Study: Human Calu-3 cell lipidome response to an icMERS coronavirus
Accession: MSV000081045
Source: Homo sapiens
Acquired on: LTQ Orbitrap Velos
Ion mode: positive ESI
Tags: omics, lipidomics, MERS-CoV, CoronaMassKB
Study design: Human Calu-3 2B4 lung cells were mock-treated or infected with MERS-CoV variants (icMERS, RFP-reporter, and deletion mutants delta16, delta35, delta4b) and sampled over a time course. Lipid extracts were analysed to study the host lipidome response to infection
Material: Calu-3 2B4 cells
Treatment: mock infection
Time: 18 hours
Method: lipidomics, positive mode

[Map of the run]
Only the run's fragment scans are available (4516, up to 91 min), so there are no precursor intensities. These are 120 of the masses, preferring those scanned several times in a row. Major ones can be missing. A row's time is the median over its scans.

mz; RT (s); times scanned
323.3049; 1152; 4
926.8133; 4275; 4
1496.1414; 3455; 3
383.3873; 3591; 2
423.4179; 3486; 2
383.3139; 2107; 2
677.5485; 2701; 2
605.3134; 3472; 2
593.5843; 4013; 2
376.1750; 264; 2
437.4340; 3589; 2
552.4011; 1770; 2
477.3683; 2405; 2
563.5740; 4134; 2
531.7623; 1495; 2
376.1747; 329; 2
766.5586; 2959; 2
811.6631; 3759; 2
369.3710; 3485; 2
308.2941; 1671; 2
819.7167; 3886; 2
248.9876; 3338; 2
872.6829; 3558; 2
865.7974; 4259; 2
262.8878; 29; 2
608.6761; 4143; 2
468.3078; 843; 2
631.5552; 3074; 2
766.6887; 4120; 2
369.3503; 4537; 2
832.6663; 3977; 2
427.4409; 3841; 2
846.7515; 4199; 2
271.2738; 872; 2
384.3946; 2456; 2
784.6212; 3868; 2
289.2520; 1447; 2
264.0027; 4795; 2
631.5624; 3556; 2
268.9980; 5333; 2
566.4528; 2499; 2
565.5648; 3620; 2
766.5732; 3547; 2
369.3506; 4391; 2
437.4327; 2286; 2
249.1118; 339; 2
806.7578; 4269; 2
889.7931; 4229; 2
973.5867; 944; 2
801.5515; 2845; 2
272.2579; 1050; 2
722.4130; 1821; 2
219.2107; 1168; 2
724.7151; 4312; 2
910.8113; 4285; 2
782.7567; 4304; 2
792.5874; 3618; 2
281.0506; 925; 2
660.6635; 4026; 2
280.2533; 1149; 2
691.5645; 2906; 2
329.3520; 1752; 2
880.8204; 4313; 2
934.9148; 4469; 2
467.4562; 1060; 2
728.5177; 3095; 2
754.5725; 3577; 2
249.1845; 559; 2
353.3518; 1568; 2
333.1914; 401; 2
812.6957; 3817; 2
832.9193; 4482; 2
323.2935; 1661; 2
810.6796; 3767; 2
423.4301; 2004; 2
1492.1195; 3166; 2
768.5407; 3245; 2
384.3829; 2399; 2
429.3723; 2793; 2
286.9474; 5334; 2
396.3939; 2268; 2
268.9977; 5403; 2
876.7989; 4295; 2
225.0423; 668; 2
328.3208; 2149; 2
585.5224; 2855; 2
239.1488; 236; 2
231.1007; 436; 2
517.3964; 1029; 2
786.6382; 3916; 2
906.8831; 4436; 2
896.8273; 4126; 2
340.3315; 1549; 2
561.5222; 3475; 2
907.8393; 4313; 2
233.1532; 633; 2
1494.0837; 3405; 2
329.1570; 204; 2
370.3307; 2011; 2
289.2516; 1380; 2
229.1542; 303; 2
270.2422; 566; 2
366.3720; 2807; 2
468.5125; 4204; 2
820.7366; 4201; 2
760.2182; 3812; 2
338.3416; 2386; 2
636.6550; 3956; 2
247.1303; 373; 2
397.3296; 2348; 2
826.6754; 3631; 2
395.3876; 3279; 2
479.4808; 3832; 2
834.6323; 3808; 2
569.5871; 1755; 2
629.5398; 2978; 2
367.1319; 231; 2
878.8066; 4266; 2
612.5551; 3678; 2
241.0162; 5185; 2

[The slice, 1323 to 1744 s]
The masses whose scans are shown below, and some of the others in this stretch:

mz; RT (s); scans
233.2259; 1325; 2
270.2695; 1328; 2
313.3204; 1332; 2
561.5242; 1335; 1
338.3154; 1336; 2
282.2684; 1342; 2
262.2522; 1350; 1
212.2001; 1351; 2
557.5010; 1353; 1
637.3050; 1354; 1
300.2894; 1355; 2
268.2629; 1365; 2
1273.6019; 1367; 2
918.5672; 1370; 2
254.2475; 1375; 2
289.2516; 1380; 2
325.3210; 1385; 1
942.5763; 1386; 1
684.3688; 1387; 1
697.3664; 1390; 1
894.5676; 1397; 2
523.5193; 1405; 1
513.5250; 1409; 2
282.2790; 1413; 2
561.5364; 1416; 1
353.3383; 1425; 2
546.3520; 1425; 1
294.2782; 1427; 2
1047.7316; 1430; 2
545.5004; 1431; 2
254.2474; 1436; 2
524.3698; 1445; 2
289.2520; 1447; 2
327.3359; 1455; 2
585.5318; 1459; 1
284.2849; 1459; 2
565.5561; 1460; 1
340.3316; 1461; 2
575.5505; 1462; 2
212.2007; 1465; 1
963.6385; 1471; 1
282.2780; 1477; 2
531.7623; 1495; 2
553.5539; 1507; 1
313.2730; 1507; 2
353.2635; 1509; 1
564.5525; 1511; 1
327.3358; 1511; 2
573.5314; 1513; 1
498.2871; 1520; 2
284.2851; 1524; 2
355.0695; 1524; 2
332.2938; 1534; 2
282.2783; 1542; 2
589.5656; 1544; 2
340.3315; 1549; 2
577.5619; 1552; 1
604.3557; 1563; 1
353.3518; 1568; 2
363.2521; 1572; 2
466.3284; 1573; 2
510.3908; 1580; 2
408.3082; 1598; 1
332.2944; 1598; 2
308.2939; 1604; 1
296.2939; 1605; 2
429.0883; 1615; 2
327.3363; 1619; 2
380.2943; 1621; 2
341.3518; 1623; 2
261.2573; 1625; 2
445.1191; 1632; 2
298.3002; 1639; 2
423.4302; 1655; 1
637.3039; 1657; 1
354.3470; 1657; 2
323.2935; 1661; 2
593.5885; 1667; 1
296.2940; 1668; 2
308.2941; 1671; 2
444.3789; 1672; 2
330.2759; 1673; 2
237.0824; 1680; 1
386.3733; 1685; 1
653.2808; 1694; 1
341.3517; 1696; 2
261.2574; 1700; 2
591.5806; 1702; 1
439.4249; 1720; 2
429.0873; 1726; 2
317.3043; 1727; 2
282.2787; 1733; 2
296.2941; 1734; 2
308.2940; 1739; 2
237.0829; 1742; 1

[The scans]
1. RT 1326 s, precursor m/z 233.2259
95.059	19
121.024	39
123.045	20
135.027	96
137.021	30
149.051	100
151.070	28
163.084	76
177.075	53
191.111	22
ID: Ion formula C17H29+; adduct and structure open. This scan alone may not settle the call. Much of the strong signal is not assigned to this ion.

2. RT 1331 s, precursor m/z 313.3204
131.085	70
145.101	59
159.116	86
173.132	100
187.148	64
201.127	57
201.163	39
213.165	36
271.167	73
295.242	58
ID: Tentative composition C19H41N2O+. This scan alone may not settle the call.

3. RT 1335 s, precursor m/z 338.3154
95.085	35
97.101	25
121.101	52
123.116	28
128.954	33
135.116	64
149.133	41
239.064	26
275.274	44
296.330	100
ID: Fragments with one fitting formula: 149.133 C11H17+, 135.116 C10H15+, 123.116 C9H15+, 121.101 C9H13+, 97.101 C7H13+, 95.085 C7H11+. No confident formula. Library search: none.

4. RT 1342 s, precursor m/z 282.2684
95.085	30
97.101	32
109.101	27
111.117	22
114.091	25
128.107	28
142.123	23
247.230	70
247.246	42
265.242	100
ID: Losses from the precursor: NH3 to 265.242. No confident formula. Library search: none.

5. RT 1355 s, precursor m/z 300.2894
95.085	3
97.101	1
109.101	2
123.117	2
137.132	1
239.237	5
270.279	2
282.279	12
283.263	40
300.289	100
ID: [M+H]+ of C18H37NO2; probably Palmitoylethanolamide, CCCCCCCCCCCCCCCC(=O)NCCO or a near isomer. (p = 0.74). Likely class: Organonitrogen compounds.
Peak assignments: 95.085 = C7H11+; 109.101 = C8H13+; 239.237 = C16H31O+; 270.279 = C17H36NO+; 282.279 = C18H36NO+; 283.263 = C18H35O2+; 300.289 = C18H38NO2+ (precursor)

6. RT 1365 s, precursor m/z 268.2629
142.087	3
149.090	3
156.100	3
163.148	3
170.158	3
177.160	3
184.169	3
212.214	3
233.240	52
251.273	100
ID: Ion formula C17H34NO+; adduct and structure open. This scan alone may not settle the call. Much of the strong signal is not assigned to this ion.

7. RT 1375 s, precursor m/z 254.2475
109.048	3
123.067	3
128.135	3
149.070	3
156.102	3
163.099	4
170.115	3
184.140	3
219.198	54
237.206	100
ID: Ion formula C16H32NO+; adduct and structure open. This scan alone may not settle the call. Much of the strong signal is not assigned to this ion.

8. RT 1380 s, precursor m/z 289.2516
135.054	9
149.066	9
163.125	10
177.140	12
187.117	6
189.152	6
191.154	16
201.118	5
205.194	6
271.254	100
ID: Ion formula C20H33O+; adduct and structure open. This scan alone may not settle the call. Much of the strong signal is not assigned to this ion.

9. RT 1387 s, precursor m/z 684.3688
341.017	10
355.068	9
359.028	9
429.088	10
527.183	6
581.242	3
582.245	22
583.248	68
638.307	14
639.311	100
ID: Reads as siloxane background ion. (p = 0.95)

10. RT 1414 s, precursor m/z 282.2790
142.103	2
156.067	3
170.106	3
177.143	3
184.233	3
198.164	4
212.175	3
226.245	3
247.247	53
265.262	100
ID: Tentative composition C18H36NO+. Much of the strong signal is not assigned to this ion.

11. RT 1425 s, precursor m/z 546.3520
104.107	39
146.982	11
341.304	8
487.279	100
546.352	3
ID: LPC 18:0, C26H54NO7P, [M+Na]+ (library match).
Peak assignments: 104.107 = C5H14NO+; 146.982 = C2H5NaO4P+; 341.304 = C21H41O3+; 487.279 = C23H45NaO7P+; 546.352 = C26H54NNaO7P+ (precursor)

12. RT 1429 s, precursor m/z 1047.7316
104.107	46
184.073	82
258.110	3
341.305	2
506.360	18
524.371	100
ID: Comes out with scan 11, and the two masses fit one molecule, C26H54NO7P, as [M+Na]+ there and [2M+H]+ here. The ion is then C52H109N2O14P2+.
Peak assignments: 104.107 = C5H14NO+; 184.073 = C5H15NO4P+

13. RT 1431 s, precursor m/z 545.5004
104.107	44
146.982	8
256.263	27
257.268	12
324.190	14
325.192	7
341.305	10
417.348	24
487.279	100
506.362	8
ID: Ion formula C33H66N2NaO2+; adduct and structure open. Another ion of the same compound would help confirm this. Much of the strong signal is not assigned to this ion.

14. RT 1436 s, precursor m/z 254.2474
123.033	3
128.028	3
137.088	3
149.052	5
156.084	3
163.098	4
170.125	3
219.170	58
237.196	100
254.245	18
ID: Ion formula C16H32NO+; adduct and structure open. This scan alone may not settle the call. Much of the strong signal is not assigned to this ion.

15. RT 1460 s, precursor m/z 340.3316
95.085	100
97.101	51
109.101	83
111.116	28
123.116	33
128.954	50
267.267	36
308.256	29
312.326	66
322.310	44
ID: Fragments with one fitting formula: 123.116 C9H15+, 111.116 C8H15+, 109.101 C8H13+, 97.101 C7H13+, 95.085 C7H11+. Formula candidates: C20H42N3O+ 0.39. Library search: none.

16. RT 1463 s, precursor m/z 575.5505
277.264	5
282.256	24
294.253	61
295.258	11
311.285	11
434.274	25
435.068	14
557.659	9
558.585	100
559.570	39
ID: Ion formula C37H71N2O2+; adduct and structure open. This scan alone may not settle the call.

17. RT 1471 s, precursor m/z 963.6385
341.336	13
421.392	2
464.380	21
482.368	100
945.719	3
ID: Probably LPE 18:0, C23H48NO7P, as [2M+H]+. Another ion of the same compound would help confirm this. (p = 0.71)

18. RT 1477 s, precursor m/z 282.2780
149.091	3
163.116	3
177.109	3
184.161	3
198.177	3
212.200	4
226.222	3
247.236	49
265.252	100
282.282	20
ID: Ion formula C18H36NO+; adduct and structure open. (p = 0.98). Likely class: Fatty Acyls. This scan alone may not settle the call.
Peak assignments: 265.252 = C18H33O+

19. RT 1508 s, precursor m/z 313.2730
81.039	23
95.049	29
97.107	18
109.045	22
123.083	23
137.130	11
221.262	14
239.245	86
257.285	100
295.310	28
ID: Ion formula C19H37O3+; adduct and structure open. This scan alone may not settle the call.

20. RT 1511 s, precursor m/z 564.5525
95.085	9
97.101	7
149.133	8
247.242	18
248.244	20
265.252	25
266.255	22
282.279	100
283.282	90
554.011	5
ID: Tentative composition C36H71N2O2+. What was isolated is the M+1 isotope of that ion. (p = 0.82)

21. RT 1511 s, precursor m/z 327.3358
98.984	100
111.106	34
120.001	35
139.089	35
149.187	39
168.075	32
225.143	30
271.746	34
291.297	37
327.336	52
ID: Ion formula C20H43N2O+; adduct and structure open. This scan alone may not settle the call.

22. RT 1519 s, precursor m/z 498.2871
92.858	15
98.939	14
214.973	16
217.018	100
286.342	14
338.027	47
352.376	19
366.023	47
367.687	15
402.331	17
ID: Tentative composition C26H44NO6S+. This scan alone may not settle the call. Much of the strong signal is not assigned to this ion.

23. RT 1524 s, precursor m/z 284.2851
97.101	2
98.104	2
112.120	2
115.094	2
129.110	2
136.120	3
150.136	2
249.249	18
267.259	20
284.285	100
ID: Losses from the precursor: NH3 to 267.259, H2O + NH3 to 249.249. No confident formula. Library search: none.

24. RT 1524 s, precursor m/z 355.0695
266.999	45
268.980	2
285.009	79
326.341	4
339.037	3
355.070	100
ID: Reads as siloxane background ion. (p = 0.95)

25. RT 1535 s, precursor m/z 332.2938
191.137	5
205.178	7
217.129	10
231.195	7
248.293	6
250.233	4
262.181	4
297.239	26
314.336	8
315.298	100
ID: Ion formula C22H38NO+; adduct and structure open. This scan alone may not settle the call. Much of the strong signal is not assigned to this ion.

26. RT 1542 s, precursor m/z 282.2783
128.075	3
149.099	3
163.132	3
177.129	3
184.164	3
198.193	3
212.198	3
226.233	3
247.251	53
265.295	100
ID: Tentative composition C18H36NO+. Much of the strong signal is not assigned to this ion.

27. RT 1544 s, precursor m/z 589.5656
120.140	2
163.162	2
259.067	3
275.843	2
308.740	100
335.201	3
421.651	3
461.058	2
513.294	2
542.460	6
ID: Tentative composition C38H73N2O2+. This scan alone may not settle the call. Much of the strong signal is not assigned to this ion.

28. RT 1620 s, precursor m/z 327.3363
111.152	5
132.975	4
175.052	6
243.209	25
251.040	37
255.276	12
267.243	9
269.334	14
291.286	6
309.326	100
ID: Tentative composition C20H43N2O+. (p = 0.60).
Peak assignments: 309.326 = C20H41N2+

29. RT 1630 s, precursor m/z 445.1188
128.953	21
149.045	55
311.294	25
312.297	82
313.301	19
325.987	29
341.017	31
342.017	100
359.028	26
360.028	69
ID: Reads as metal adduct ion. (p = 0.53)

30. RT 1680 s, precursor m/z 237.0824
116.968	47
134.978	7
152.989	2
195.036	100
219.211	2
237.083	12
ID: Reads as inorganic or metal-containing ion. (p = 0.93)

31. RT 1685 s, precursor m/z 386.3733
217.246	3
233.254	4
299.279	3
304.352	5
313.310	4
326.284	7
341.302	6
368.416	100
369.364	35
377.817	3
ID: Ion formula C22H48N3O2+; adduct and structure open. This scan alone may not settle the call.

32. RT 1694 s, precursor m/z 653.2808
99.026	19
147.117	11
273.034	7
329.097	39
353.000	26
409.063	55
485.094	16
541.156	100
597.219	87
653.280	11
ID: Losses from the precursor: C4H8 to 597.219. Fragments with one fitting formula: 147.117 C11H15+. No confident formula. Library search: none.

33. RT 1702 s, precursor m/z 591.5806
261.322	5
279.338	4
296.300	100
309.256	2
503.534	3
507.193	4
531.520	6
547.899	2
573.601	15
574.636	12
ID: Tentative composition C38H75N2O2+. This scan alone may not settle the call. Much of the strong signal is not assigned to this ion.

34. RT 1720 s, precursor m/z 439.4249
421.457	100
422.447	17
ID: Ion formula C27H55N2O2+; adduct and structure open. This scan alone may not settle the call. Much of the strong signal is not assigned to this ion.

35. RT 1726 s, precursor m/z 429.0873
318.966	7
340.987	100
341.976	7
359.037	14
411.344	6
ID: Reads as siloxane background ion. This scan alone may not settle the call. (p = 0.93)

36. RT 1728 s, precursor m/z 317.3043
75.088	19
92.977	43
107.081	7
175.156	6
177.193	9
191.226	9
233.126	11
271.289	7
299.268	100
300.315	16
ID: Tentative composition C19H41O3+. Much of the strong signal is not assigned to this ion.

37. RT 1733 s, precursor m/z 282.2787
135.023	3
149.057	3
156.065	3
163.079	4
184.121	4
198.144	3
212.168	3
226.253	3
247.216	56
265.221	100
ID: Ion formula C18H36NO+; adduct and structure open. This scan alone may not settle the call. Much of the strong signal is not assigned to this ion.

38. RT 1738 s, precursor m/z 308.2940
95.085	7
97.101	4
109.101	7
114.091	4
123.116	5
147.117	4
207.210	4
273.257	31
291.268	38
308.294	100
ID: Probably FA 20:2 amide, C20H37NO, as [M+H]+. (p = 0.88).
Peak assignments: 95.085 = C7H11+; 97.101 = C7H13+; 109.101 = C8H13+; 114.091 = C6H12NO+; 123.116 = C9H15+; 147.117 = C11H15+; 207.210 = C15H27+; 273.257 = C20H33+; 291.268 = C20H35O+; 308.294 = C20H38NO+ (precursor)

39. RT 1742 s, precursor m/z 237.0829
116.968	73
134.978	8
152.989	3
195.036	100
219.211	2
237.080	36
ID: Reads as inorganic or metal-containing ion. (p = 0.93)

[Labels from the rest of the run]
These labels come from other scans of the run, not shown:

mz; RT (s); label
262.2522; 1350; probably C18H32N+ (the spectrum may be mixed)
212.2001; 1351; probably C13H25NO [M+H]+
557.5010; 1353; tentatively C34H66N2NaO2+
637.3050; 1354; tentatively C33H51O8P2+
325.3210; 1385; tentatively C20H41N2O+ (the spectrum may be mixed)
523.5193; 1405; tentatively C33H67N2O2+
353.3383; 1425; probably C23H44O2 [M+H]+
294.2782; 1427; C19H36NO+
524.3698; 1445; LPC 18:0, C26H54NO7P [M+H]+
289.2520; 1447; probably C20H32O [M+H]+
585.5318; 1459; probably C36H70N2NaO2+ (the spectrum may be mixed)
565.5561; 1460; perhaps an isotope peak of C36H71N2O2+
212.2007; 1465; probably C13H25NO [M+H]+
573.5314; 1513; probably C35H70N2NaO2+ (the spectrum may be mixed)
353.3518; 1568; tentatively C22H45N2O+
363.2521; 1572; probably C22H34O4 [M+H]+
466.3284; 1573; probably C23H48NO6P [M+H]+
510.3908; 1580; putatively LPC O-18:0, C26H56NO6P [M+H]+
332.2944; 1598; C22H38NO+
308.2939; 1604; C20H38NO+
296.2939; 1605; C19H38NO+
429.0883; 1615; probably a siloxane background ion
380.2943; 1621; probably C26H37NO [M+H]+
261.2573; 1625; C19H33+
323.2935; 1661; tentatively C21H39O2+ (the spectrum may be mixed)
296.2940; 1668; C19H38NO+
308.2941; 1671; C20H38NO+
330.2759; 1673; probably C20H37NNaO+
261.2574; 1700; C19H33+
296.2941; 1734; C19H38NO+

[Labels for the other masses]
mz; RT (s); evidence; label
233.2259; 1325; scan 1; probably C17H29+ (the spectrum may be mixed)
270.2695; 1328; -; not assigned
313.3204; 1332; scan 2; tentatively C19H41N2O+
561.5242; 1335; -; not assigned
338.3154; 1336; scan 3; not assigned
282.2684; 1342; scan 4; not assigned
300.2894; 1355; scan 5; likely Palmitoylethanolamide or an isomer, C18H37NO2 [M+H]+
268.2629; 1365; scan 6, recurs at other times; probably C17H34NO+ (the spectrum may be mixed) (perhaps background, or a peak's tail)
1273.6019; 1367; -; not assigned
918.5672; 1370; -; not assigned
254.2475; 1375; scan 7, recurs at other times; probably C16H32NO+ (the spectrum may be mixed) (perhaps background, or a peak's tail)
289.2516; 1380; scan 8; probably C20H33O+ (the spectrum may be mixed)
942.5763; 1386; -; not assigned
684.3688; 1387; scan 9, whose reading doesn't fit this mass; not assigned
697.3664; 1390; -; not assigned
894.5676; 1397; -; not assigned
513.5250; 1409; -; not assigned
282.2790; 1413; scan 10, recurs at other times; tentatively C18H36NO+ (the spectrum may be mixed) (perhaps background, or a peak's tail)
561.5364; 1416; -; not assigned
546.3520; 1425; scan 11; putatively LPC 18:0, C26H54NO7P [M+Na]+
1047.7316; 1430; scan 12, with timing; probably [2M+H]+ of the molecule that gives 546.3520 (putatively LPC 18:0)
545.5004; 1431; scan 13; probably C33H66N2NaO2+ (the spectrum may be mixed)
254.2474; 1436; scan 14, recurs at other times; probably C16H32NO+ (the spectrum may be mixed) (perhaps background, or a peak's tail)
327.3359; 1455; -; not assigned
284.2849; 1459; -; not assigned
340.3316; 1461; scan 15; not assigned
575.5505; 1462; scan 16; probably C37H71N2O2+
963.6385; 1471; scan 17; likely LPE 18:0, C23H48NO7P [2M+H]+
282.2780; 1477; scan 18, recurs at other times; probably C18H36NO+ (perhaps background, or a peak's tail)
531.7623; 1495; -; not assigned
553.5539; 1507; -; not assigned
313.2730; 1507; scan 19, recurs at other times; probably C19H37O3+ (perhaps background, or a peak's tail)
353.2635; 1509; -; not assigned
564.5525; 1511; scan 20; perhaps an isotope peak of C36H71N2O2+
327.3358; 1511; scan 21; probably C20H43N2O+
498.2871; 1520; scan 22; tentatively C26H44NO6S+ (the spectrum may be mixed)
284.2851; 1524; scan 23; not assigned
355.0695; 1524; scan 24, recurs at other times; probably a siloxane background ion (perhaps background, or a peak's tail)
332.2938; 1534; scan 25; probably C22H38NO+ (the spectrum may be mixed)
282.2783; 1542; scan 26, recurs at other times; tentatively C18H36NO+ (the spectrum may be mixed) (perhaps background, or a peak's tail)
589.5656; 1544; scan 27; tentatively C38H73N2O2+ (the spectrum may be mixed)
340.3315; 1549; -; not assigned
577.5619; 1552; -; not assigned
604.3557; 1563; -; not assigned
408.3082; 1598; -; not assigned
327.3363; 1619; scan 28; tentatively C20H43N2O+
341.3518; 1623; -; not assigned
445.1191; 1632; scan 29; probably a metal adduct ion
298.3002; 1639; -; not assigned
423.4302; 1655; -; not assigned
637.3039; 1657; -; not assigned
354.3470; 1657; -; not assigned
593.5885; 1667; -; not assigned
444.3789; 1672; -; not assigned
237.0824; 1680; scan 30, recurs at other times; probably an inorganic or metal-containing ion (perhaps background, or a peak's tail)
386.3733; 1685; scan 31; probably C22H48N3O2+
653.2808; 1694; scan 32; not assigned
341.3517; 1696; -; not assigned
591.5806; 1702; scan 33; tentatively C38H75N2O2+ (the spectrum may be mixed)
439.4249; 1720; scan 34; probably C27H55N2O2+ (the spectrum may be mixed)
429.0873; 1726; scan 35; probably a siloxane background ion
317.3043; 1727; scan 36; tentatively C19H41O3+ (the spectrum may be mixed)
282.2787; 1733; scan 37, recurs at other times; probably C18H36NO+ (the spectrum may be mixed) (perhaps background, or a peak's tail)
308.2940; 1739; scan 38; likely FA 20:2 amide, C20H37NO [M+H]+
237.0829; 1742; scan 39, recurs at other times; probably an inorganic or metal-containing ion (perhaps background, or a peak's tail)

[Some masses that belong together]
- At 1425 s, 2 masses probably come from one molecule, putatively LPC 18:0 (C26H54NO7P): 546.3520 [M+Na]+ and 1047.7316 [2M+H]+.